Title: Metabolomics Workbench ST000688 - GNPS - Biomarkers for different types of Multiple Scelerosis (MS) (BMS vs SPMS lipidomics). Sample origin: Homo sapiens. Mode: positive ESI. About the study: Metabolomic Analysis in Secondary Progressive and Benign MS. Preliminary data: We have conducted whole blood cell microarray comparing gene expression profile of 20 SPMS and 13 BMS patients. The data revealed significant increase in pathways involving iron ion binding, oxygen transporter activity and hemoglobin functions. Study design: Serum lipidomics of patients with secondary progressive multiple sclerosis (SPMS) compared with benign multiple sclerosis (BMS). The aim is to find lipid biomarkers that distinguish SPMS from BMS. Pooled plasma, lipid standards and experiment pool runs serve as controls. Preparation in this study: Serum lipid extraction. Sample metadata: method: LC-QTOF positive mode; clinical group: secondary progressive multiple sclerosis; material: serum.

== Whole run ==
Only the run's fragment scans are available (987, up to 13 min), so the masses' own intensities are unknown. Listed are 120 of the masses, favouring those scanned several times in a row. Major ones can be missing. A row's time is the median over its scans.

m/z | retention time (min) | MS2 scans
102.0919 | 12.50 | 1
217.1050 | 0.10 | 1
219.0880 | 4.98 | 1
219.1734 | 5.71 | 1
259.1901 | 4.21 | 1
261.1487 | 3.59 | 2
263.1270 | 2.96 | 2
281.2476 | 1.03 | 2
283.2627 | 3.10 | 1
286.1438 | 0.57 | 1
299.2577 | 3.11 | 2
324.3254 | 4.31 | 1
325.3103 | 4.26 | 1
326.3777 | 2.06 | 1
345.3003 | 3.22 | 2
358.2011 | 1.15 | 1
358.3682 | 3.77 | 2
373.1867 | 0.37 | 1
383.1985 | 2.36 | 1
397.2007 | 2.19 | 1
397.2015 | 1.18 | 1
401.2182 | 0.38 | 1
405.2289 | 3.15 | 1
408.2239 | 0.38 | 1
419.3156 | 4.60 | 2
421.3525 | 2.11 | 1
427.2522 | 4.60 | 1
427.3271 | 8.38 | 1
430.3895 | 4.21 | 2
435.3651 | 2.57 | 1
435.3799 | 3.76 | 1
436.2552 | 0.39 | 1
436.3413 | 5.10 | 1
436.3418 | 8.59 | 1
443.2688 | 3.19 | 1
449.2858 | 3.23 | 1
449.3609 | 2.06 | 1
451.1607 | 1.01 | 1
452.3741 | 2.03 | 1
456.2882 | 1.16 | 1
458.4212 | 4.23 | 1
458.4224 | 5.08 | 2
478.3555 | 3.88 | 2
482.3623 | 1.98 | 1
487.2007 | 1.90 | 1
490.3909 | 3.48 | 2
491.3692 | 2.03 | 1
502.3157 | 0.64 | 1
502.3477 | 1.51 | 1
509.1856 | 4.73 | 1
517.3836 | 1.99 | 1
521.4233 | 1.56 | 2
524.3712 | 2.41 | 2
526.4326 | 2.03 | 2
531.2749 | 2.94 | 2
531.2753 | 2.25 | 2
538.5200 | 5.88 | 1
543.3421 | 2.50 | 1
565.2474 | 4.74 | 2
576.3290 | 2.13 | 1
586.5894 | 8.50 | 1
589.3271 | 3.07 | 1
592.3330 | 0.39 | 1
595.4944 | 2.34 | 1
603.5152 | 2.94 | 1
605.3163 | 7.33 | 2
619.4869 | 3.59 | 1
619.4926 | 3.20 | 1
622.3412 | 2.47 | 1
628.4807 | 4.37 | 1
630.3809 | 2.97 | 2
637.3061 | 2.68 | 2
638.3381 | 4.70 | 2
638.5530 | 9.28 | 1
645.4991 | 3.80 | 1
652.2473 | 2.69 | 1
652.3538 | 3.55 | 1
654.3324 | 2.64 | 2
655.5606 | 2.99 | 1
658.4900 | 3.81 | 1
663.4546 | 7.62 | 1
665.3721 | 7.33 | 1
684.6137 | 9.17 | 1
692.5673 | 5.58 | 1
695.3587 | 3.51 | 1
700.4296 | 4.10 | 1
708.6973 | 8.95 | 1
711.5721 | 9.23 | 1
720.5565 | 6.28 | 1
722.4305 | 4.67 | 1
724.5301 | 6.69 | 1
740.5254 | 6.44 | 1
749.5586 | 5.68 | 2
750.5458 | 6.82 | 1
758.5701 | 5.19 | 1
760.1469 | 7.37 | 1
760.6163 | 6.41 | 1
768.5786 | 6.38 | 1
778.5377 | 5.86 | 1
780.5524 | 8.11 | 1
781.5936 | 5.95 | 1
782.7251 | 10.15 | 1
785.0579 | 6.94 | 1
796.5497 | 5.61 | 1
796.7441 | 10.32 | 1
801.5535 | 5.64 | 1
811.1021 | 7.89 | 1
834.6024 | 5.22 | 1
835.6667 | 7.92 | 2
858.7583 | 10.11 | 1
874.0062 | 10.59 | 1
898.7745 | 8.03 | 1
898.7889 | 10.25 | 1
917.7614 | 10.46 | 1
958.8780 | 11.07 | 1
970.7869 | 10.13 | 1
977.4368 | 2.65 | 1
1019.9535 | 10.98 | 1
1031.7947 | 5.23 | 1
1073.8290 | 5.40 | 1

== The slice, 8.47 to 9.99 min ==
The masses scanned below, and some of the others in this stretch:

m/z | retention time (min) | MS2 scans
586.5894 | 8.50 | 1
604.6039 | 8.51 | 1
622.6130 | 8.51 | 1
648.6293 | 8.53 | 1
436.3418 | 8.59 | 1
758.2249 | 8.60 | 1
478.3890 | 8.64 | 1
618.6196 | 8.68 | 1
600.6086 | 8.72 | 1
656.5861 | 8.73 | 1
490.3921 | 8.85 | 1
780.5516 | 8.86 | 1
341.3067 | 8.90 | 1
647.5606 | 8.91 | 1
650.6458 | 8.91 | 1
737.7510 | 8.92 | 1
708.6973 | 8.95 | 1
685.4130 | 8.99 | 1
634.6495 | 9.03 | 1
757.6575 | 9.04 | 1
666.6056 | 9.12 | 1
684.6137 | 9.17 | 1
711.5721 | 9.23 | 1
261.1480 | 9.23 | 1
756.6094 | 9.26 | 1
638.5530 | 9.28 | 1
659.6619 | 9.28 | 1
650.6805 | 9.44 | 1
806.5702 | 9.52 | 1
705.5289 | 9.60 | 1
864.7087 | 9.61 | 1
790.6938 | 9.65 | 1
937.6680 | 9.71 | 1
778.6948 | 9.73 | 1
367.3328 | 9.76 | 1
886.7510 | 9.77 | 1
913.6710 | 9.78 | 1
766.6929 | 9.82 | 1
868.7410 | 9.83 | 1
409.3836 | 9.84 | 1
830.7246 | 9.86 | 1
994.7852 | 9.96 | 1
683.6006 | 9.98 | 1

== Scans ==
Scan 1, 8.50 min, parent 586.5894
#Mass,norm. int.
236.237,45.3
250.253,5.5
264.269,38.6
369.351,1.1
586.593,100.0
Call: C40H76NO+; most likely C40H79NO3 as [M+H-2H2O]+. No structure assigned.
Annotated peaks: 236.237 = C16H30N+; 250.253 = C17H32N+; 264.269 = C18H34N+; 586.593 = C40H76NO+ (precursor)

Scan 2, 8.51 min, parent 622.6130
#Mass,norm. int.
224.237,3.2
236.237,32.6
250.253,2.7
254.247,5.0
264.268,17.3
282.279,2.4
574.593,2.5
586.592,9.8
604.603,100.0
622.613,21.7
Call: Comes out with scan 1, and together they fit one molecule, C40H79NO3, as [M+H-2H2O]+ there and [M+H]+ here. A weak lead: Cer 40:1;O2, C40H79NO3, [M+H]+.
Annotated peaks: 236.237 = C16H30N+; 254.247 = C16H32NO+; 264.268 = C18H34N+; 586.592 = C40H76NO+ (2 H2O lost); 604.603 = C40H78NO2+ (H2O lost); 622.613 = C40H80NO3+ (precursor)

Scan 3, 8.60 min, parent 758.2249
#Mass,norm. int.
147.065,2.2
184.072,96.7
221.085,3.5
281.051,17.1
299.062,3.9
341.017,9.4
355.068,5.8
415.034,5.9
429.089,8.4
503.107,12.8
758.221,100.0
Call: Reads as siloxane background ion.

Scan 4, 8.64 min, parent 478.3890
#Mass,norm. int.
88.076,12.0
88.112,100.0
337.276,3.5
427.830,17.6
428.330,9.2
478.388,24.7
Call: Ion formula probably C29H52NO4+.
Annotated peaks: 88.076 = C4H10NO+; 88.112 = C5H14N+; 478.388 = C29H52NO4+ (precursor)

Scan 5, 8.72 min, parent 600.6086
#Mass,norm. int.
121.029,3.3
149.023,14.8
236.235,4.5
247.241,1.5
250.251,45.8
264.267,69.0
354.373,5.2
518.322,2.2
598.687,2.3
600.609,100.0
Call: Likely the lipid Cer 41:1;O2 (C41H81NO3, [M+H-2H2O]+).
Annotated peaks: 250.251 = C17H32N+; 264.267 = C18H34N+; 354.373 = C23H48NO+; 600.609 = C41H78NO+ (precursor)

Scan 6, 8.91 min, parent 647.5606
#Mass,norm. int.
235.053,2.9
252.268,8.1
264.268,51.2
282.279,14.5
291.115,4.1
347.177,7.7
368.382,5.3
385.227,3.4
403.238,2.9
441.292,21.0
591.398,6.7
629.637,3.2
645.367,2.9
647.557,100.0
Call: Composition C39H76NaO5+; not identified further. This ion alone may not settle the call.

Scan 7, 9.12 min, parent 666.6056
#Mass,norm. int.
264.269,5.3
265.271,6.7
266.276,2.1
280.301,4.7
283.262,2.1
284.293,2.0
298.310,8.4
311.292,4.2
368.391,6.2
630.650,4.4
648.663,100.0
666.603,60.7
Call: Composition C41H80NO5+; not identified further. This ion alone may not settle the call.

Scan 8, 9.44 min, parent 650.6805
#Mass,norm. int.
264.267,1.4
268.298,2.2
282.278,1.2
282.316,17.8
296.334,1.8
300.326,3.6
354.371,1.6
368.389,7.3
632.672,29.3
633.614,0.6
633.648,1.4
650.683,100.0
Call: C43H88NO2+; most likely C43H87NO2 as [M+H]+. No structure assigned. Likely class: Sphingolipids.
Annotated peaks: 264.267 = C18H34N+; 268.298 = C18H38N+; 282.278 = C18H36NO+; 282.316 = C19H40N+; 300.326 = C19H42NO+; 354.371 = C23H48NO+; 368.389 = C24H50NO+; 632.672 = C43H86NO+ (H2O lost); 650.683 = C43H88NO2+ (precursor)
Possible structures for C43H87NO2 [M+H]+ (probability): CCCCCCCCCCCCCCCCCCCCCCCC(=O)NC(CC)C(O)CCCCCCCCCCCCCCC (in silico) 0.08; CCCCCCCCCCCCCCCCCCCCCCCC(=O)NC(C)C(O)CCCCCCCCCCCCCCCC (in silico) 0.07; other 0.85

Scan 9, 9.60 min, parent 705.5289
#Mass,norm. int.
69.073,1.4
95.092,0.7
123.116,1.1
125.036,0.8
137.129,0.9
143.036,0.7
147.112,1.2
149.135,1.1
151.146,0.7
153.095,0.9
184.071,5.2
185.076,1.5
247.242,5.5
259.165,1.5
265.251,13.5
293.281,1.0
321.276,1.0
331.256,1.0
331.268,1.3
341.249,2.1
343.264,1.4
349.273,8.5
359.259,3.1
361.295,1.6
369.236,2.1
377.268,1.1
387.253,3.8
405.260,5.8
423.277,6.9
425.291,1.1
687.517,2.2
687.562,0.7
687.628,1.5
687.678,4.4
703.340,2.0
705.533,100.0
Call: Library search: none. No confident formula. Losses from the precursor: H2O to 687.517. By mass alone: 147.112 C6H15N2O2+.

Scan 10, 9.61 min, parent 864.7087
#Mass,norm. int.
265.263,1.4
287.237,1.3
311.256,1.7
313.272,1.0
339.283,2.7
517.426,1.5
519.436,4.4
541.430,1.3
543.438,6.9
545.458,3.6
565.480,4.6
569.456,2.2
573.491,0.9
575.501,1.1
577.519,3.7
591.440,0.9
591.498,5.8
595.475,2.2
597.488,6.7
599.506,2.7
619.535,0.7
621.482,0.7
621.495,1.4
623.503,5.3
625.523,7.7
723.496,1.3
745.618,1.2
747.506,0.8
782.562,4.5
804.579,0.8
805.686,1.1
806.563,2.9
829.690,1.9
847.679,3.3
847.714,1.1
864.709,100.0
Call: Ion formula probably C55H94NO6+. Likely class: Glycerolipids.
Annotated peaks: 287.237 = C20H31O+; 311.256 = C19H35O3+; 313.272 = C19H37O3+; 517.426 = C33H57O4+; 519.436 = C33H59O4+; 543.438 = C35H59O4+; 545.458 = C35H61O4+; 565.480 = C35H65O5+; 569.456 = C37H61O4+; 575.501 = C37H67O4+; 577.519 = C37H69O4+; 591.440 = C39H59O4+; 591.498 = C37H67O5+; 595.475 = C39H63O4+; 597.488 = C39H65O4+; 621.482 = C41H65O4+; 623.503 = C41H67O4+; 625.523 = C41H69O4+; 847.679 = C55H91O6+ (NH3 lost); 864.709 = C55H94NO6+ (precursor)

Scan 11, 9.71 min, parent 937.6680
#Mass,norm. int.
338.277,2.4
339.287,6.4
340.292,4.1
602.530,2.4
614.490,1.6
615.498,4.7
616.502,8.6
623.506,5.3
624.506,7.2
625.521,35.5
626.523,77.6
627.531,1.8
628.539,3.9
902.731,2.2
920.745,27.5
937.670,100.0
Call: Ion formula probably C59H94KO6+.
Annotated peaks: 339.287 = C21H39O3+; 615.498 = C39H67O5+; 623.506 = C41H67O4+; 625.521 = C41H69O4+; 937.670 = C59H94KO6+ (precursor)

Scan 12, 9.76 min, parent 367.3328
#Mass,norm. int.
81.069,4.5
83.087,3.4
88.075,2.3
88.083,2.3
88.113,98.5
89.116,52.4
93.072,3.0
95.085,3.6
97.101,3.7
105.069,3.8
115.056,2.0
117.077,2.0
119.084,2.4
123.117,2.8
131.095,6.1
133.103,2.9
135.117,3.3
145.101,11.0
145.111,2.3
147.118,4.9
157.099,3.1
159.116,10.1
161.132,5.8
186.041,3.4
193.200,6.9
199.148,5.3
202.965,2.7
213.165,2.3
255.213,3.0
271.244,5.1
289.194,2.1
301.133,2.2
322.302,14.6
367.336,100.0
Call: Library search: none. No confident formula. By mass alone: 145.101 C11H13+, 88.113 C5H14N+.

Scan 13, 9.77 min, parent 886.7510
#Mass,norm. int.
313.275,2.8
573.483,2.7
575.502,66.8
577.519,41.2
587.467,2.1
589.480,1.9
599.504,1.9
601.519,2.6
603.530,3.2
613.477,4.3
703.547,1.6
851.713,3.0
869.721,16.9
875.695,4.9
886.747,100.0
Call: Ion formula probably C55H100NO7+.
Annotated peaks: 573.483 = C37H65O4+; 575.502 = C37H67O4+; 577.519 = C37H69O4+; 603.530 = C39H71O4+; 613.477 = C39H65O5+; 851.713 = C55H95O6+ (H2O + NH3 lost); 869.721 = C55H97O7+ (NH3 lost); 886.747 = C55H100NO7+ (precursor)

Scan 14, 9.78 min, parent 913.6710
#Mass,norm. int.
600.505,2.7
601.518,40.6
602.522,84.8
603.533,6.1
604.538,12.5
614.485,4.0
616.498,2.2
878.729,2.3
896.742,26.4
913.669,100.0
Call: Ion formula probably C57H94KO6+. This ion alone may not settle the call.
Annotated peaks: 601.518 = C39H69O4+; 603.533 = C39H71O4+; 913.669 = C57H94KO6+ (precursor)

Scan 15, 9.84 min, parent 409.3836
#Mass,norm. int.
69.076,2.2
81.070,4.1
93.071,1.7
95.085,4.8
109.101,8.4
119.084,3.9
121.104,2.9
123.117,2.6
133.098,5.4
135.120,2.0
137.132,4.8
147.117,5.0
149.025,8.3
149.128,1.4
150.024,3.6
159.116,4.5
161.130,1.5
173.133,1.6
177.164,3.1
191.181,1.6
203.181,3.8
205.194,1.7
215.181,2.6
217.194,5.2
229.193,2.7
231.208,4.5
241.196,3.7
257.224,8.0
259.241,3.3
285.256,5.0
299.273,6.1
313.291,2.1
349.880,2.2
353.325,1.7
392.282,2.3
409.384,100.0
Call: Composition C30H49+; not identified further.
Annotated peaks: 81.070 = C6H9+; 93.071 = C7H9+; 95.085 = C7H11+; 109.101 = C8H13+; 119.084 = C9H11+; 123.117 = C9H15+; 137.132 = C10H17+; 147.117 = C11H15+; 159.116 = C12H15+; 173.133 = C13H17+; 177.164 = C13H21+; 205.194 = C15H25+; 217.194 = C16H25+ (C14H24 lost); 229.193 = C17H25+ (C13H24 lost); 241.196 = C18H25+ (C12H24 lost); 257.224 = C19H29+ (C11H20 lost); 259.241 = C19H31+ (C11H18 lost); 285.256 = C21H33+ (C9H16 lost); 299.273 = C22H35+ (C8H14 lost); 313.291 = C23H37+ (C7H12 lost); 409.384 = C30H49+ (precursor)

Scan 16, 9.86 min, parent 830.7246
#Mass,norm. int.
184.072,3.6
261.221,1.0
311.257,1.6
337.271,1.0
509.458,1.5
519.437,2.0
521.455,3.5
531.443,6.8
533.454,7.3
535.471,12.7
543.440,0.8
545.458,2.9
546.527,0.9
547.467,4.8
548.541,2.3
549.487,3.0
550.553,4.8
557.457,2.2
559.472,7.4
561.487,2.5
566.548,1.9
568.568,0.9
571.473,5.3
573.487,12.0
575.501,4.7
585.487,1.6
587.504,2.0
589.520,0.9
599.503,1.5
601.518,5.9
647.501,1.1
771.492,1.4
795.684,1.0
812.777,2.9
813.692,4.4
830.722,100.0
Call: Composition C52H96NO6+; not identified further. Likely class: Glycerolipids.
Annotated peaks: 261.221 = C18H29O+; 311.257 = C19H35O3+; 337.271 = C21H37O3+; 509.458 = C32H61O4+; 519.437 = C33H59O4+; 521.455 = C33H61O4+; 531.443 = C34H59O4+; 533.454 = C34H61O4+; 535.471 = C34H63O4+; 543.440 = C35H59O4+; 545.458 = C35H61O4+; 546.527 = C36H68NO2+; 547.467 = C35H63O4+; 548.541 = C36H70NO2+; 549.487 = C35H65O4+; 550.553 = C36H72NO2+; 557.457 = C36H61O4+; 559.472 = C36H63O4+; 561.487 = C36H65O4+; 566.548 = C36H72NO3+; 568.568 = C36H74NO3+; 571.473 = C37H63O4+; 573.487 = C37H65O4+; 575.501 = C37H67O4+; 585.487 = C38H65O4+; 587.504 = C38H67O4+; 589.520 = C38H69O4+; 599.503 = C39H67O4+; 601.518 = C39H69O4+; 795.684 = C52H91O5+ (H2O + NH3 lost); 813.692 = C52H93O6+ (NH3 lost); 830.722 = C52H96NO6+ (precursor)

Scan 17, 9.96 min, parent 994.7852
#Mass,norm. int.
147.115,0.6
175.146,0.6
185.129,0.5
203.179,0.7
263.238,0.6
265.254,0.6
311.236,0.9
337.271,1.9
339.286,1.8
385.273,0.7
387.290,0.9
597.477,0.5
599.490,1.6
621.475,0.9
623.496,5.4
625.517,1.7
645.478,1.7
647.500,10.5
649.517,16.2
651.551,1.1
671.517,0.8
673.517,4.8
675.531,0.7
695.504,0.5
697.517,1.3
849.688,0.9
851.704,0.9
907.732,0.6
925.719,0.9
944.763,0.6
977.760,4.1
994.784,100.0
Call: Lipid: TG 62:13 (C65H100O6, [M+NH4]+). Only the total of carbons and double bonds is known.
Annotated peaks: 203.179 = C15H23+; 311.236 = C22H31O+; 337.271 = C21H37O3+; 339.286 = C21H39O3+; 385.273 = C25H37O3+; 387.290 = C25H39O3+; 625.517 = C41H69O4+; 647.500 = C43H67O4+; 649.517 = C43H69O4+; 673.517 = C45H69O4+; 675.531 = C45H71O4+; 697.517 = C47H69O4+; 925.719 = C61H97O6+ (C4H7N lost); 977.760 = C65H101O6+ (NH3 lost); 994.784 = C65H104NO6+ (precursor)

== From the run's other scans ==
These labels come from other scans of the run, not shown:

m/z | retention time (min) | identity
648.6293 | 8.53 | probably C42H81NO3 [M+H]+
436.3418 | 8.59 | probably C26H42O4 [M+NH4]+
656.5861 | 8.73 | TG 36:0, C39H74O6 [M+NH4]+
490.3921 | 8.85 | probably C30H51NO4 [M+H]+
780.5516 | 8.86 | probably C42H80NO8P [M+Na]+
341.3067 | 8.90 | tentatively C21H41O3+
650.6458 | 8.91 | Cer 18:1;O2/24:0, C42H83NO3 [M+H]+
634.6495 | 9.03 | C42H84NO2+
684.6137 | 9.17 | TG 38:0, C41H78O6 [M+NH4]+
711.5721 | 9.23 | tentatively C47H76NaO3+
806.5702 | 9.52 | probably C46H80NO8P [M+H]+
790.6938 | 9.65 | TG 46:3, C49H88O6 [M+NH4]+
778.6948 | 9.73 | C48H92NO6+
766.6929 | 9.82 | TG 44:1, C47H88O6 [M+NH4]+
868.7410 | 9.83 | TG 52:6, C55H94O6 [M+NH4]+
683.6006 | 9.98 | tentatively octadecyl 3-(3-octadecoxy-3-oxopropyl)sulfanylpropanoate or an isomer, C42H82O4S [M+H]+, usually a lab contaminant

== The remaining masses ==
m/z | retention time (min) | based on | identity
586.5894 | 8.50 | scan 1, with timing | probably [M+H-2H2O]+ of the molecule that gives 622.6130 (tentatively Cer 40:1;O2)
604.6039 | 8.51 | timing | probably [M+H-H2O]+ of the molecule that gives 622.6130 (tentatively Cer 40:1;O2)
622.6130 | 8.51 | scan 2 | tentatively Cer 40:1;O2, C40H79NO3 [M+H]+
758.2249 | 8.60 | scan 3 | probably a siloxane background ion
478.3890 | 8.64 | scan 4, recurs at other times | tentatively C29H52NO4+ (perhaps background, or a peak's tail)
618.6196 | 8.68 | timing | probably [M+H-H2O]+ of the molecule that gives 600.6086 (likely Cer 41:1;O2)
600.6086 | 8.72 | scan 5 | likely Cer 41:1;O2, C41H81NO3 [M+H-2H2O]+
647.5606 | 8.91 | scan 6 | probably C39H76NaO5+
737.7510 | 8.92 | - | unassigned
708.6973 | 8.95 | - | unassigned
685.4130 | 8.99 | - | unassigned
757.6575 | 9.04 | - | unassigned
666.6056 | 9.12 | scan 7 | probably C41H80NO5+
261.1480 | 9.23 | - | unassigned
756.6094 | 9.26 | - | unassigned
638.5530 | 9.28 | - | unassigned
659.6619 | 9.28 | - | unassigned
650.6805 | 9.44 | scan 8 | probably C43H87NO2 [M+H]+
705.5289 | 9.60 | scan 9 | unassigned
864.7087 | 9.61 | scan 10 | tentatively C55H94NO6+
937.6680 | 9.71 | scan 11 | tentatively C59H94KO6+
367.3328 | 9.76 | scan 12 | unassigned
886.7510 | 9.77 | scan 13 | tentatively C55H100NO7+
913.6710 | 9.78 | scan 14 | tentatively C57H94KO6+
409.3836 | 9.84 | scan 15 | C30H49+
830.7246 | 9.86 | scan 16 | C52H96NO6+
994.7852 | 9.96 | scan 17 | TG 62:13, C65H100O6 [M+NH4]+

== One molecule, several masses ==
- At 8.51 min, 3 masses probably come from one molecule, tentatively Cer 40:1;O2 (C40H79NO3): 622.6130 [M+H]+, 604.6039 [M+H-H2O]+ and 586.5894 [M+H-2H2O]+.
- At 8.72 min, 2 masses probably come from one molecule, likely Cer 41:1;O2 (C41H81NO3): 600.6086 [M+H-2H2O]+ and 618.6196 [M+H-H2O]+.